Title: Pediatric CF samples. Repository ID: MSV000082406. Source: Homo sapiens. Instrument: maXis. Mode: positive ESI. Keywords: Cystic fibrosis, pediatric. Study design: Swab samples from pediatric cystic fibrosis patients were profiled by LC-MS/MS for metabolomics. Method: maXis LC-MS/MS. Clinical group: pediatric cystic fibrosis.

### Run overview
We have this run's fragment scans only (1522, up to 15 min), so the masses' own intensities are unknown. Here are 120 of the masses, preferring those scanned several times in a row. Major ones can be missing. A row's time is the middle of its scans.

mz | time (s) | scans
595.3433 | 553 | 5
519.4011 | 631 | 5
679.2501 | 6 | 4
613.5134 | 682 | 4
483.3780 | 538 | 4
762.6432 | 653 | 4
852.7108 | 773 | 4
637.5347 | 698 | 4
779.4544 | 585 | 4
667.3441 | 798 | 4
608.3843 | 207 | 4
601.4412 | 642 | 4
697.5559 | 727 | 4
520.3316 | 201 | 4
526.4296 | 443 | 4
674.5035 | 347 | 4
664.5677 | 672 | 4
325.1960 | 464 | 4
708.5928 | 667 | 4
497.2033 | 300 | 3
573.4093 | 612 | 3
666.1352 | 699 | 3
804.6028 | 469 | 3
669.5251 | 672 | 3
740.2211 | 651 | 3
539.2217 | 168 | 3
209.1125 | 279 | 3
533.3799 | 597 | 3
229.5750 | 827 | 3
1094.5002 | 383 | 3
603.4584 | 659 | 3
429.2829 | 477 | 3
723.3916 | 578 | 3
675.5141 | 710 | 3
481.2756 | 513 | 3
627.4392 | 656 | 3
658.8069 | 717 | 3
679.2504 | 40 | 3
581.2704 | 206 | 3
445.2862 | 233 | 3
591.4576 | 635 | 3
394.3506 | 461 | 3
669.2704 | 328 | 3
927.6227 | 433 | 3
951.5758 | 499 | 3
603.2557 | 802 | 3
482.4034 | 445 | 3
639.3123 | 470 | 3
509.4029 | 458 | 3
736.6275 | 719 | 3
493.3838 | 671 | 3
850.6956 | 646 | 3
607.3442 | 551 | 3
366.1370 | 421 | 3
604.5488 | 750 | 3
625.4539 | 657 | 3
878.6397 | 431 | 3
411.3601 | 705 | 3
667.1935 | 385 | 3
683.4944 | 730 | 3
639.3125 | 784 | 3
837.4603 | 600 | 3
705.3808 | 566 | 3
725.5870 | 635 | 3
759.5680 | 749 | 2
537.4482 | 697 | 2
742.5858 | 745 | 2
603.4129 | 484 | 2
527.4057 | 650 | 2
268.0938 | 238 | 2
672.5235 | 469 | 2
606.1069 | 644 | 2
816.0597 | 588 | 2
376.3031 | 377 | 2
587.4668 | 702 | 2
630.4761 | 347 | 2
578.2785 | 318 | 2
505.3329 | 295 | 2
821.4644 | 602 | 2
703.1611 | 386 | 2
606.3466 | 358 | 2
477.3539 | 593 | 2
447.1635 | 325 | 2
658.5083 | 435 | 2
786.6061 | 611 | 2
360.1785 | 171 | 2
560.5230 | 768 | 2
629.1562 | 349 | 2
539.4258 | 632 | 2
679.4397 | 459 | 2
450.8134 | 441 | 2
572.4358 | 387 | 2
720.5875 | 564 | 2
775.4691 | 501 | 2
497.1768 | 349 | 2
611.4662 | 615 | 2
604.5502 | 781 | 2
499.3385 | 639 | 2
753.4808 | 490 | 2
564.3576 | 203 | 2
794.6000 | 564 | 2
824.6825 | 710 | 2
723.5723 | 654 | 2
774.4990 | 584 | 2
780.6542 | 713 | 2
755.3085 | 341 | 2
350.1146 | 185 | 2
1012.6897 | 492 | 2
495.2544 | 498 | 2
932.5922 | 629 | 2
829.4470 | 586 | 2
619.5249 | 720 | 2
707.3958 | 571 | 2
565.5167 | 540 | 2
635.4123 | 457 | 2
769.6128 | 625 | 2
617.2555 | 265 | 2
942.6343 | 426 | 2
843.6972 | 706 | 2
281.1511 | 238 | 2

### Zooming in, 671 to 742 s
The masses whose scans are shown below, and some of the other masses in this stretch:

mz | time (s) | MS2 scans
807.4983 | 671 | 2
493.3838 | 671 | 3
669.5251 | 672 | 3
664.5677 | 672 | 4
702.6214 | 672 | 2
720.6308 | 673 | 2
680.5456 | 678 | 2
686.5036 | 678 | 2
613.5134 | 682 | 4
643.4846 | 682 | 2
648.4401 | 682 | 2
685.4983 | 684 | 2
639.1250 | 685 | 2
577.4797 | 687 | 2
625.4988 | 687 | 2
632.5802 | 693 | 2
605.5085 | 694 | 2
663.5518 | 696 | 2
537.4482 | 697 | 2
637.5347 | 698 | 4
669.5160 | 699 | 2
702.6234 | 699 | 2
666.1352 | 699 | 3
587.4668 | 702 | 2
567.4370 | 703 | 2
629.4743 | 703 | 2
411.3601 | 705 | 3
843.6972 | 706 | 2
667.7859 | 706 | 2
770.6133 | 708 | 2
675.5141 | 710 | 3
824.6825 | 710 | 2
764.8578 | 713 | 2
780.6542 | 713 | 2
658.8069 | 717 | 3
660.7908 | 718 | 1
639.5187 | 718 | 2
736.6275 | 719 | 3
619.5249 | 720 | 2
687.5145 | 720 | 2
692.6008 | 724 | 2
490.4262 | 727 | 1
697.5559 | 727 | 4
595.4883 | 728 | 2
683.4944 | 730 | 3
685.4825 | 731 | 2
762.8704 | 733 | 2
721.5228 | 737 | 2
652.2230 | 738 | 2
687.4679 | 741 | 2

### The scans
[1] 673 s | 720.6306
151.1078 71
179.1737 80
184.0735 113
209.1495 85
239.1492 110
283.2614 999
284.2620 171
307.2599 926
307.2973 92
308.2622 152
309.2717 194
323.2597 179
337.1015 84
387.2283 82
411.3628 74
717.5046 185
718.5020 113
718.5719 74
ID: Tentative composition C41H86NO8+. A better scan would help confirm this. Much of the strong signal is not assigned to this ion.

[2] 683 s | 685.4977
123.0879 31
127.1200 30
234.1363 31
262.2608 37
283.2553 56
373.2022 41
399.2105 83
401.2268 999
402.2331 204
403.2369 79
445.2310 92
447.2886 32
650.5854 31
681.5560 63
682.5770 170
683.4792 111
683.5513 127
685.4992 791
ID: Tentative formulas, best first: C37H69N2O9+, score 0.15. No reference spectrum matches.

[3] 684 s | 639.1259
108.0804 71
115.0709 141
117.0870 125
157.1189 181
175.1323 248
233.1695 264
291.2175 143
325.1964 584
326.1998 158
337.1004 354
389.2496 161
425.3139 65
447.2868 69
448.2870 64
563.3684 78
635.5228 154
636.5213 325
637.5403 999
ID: Low-mass fragments fit 108.0804 C7H10N+. No formula scored well. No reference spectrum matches.

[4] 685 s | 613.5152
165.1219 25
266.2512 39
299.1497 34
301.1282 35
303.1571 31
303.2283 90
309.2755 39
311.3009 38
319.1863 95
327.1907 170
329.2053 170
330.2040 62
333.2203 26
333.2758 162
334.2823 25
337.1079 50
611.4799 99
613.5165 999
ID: Tentative composition C38H70NaO4+. A better scan would help confirm this.

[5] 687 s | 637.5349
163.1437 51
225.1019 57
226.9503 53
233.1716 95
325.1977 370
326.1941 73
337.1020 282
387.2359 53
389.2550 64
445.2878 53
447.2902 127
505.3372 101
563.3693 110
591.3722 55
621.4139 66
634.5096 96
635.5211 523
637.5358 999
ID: Tentative composition C39H73O6+. A better scan would help confirm this.

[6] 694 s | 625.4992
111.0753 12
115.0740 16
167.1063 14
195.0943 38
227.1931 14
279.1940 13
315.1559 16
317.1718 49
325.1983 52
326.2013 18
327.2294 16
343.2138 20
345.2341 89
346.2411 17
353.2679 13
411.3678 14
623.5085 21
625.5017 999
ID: Tentative composition C35H70NaO7+. Another ion of the same compound would help confirm this.

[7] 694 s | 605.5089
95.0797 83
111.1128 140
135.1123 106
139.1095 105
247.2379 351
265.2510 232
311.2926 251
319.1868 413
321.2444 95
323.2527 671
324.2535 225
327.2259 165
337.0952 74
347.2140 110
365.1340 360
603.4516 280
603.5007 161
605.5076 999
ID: Low-mass fragments fit 135.1123 C5H15N2O2+. No formula scored well. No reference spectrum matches.

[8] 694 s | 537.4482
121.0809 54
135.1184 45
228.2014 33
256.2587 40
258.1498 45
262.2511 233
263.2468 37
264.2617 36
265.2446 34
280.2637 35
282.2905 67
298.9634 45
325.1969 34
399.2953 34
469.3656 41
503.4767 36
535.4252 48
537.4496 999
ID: Tentative composition C31H62NaO5+. Another ion of the same compound would help confirm this.

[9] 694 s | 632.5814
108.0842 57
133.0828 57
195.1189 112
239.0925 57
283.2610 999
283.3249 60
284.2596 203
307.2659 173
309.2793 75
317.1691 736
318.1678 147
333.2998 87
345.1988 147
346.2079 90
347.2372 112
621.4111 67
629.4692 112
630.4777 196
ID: Composition C37H78NO6+; not identified further. A better scan would help confirm this.

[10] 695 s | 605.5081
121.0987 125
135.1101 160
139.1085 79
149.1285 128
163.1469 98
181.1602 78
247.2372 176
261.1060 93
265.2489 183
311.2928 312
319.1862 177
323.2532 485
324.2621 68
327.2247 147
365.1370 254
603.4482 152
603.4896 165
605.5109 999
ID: Low-mass fragments fit 163.1469 C12H19+. No formula scored well. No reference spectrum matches.

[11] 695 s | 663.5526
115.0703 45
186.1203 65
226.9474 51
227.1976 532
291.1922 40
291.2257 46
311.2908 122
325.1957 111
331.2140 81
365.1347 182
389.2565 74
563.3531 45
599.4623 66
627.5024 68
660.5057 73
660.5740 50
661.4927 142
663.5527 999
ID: Tentative composition C41H75O6+. A better scan would help confirm this.

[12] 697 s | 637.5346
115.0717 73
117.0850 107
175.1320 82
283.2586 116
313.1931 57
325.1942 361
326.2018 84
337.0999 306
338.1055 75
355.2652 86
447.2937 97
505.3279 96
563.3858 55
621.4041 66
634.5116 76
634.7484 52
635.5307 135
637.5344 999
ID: Tentative composition C37H74NaO6+. Another ion of the same compound would help confirm this.

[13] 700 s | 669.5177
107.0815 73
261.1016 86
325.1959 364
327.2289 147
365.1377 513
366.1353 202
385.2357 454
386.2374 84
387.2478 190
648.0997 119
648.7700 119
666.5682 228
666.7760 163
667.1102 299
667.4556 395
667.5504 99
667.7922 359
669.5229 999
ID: Low-mass fragments fit 107.0815 C3H11N2O2+. No formula scored well. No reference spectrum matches.

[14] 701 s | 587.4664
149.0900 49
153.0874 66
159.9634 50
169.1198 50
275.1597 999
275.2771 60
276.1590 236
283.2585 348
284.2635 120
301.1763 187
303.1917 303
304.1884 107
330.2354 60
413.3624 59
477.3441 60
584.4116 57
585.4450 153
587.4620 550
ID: Composition C37H63O5+; not identified further. A better scan would help confirm this. Much of the strong signal is not assigned to this ion.

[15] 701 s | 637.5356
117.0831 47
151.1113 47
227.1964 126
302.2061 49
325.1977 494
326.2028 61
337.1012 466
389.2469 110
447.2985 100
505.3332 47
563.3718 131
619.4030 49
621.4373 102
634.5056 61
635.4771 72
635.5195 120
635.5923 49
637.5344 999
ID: Low-mass fragments fit 151.1113 C10H15O+. No formula scored well. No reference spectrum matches.

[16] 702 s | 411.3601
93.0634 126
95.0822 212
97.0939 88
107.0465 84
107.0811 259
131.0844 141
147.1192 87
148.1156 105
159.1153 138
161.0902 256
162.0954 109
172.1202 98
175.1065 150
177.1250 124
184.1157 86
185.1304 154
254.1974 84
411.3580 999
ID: Low-mass fragments fit 131.0844 C10H11+, 107.0811 C3H11N2O2+. No formula scored well. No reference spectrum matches.

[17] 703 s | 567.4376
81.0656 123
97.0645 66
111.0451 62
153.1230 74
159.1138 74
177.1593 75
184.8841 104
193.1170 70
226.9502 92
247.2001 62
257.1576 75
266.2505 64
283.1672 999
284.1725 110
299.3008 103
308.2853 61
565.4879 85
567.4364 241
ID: Tentative composition C37H59O4+. (p = 0.58).
Peaks:
- 97.0645 = C6H9O+
- 283.1672 = C19H23O2+
- 567.4364 = C37H59O4+ precursor
Structure candidates for C37H60O5 [M+H-H2O]+, most likely first:
- Hericene C, CCCCCCCCCCCCCCCCCC(=O)OCc1cc(OC)c(CC=C(C)CCC=C(C)C)c(O)c1C=O 14%
- none of these 86%

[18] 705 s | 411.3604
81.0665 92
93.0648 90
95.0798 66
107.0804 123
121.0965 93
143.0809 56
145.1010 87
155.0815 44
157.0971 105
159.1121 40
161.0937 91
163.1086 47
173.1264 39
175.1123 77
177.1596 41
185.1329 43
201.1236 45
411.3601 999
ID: Tentative composition C29H47O+.

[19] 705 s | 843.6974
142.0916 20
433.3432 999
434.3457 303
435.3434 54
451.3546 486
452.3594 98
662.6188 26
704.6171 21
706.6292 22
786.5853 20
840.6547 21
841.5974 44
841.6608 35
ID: Tentative composition C58H92NaO2+. (p = 0.85)

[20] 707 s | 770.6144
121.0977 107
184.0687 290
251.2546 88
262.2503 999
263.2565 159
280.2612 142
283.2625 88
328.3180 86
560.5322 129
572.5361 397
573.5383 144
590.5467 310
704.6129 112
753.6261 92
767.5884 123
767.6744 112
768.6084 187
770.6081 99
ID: Tentative composition C44H84NO9+.

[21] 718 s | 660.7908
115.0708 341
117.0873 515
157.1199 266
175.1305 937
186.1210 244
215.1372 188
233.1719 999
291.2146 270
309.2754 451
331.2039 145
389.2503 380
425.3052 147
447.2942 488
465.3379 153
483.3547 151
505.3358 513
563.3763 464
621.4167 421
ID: No formula scored well. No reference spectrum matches.

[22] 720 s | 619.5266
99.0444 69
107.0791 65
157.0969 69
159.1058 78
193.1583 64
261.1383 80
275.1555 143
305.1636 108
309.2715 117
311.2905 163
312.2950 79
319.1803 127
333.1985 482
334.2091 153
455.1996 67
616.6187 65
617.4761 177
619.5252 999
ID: Low-mass fragments fit 157.0969 C7H13N2O2+, 99.0444 C5H7O2+. No formula scored well. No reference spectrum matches.

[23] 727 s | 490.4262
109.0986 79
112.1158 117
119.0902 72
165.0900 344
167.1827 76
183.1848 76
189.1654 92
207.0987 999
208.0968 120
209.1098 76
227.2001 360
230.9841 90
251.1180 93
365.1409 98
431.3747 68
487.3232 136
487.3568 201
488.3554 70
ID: Tentative composition C31H56NO3+. A better scan would help confirm this. Much of the strong signal is not assigned to this ion.

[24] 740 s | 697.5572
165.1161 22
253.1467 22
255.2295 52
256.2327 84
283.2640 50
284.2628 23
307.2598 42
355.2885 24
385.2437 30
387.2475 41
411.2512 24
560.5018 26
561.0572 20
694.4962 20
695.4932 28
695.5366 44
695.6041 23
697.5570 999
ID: No formula scored well. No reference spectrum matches.

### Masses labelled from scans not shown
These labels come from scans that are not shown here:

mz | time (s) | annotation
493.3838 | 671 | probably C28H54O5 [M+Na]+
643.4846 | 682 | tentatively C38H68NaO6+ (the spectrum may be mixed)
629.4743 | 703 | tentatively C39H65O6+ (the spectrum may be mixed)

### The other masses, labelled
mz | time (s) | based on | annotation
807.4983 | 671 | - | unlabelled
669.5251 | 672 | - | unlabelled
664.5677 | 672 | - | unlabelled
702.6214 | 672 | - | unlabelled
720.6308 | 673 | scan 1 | tentatively C41H86NO8+ (the spectrum may be mixed)
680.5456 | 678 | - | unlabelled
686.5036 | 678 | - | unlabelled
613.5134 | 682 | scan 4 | tentatively C38H70NaO4+
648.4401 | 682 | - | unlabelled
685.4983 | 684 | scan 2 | unlabelled
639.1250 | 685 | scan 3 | unlabelled
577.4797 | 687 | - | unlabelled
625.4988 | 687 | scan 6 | tentatively C35H70NaO7+
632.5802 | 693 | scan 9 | probably C37H78NO6+
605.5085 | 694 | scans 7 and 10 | unlabelled
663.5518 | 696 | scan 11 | tentatively C41H75O6+
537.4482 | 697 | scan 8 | tentatively C31H62NaO5+
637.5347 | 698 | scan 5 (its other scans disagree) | tentatively C39H73O6+
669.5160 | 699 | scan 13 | unlabelled
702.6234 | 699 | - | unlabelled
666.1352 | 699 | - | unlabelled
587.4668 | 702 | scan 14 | probably C37H63O5+ (the spectrum may be mixed)
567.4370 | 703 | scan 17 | tentatively C37H59O4+
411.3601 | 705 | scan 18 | tentatively C29H47O+
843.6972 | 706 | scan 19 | tentatively C58H92NaO2+
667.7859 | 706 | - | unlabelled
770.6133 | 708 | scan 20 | tentatively C44H84NO9+
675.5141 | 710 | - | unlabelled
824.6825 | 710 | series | likely an ethoxylated polymer, one of a series 44.026 Da apart in neutral mass
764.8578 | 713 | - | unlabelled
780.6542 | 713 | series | likely an ethoxylated polymer, one of a series 44.026 Da apart in neutral mass
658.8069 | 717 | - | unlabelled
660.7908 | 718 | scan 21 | unlabelled
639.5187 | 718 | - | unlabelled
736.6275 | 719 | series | likely an ethoxylated polymer, one of a series 44.026 Da apart in neutral mass
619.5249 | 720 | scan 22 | unlabelled
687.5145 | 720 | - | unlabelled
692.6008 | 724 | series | likely an ethoxylated polymer, one of a series 44.026 Da apart in neutral mass
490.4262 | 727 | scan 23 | tentatively C31H56NO3+ (the spectrum may be mixed)
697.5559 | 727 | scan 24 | unlabelled
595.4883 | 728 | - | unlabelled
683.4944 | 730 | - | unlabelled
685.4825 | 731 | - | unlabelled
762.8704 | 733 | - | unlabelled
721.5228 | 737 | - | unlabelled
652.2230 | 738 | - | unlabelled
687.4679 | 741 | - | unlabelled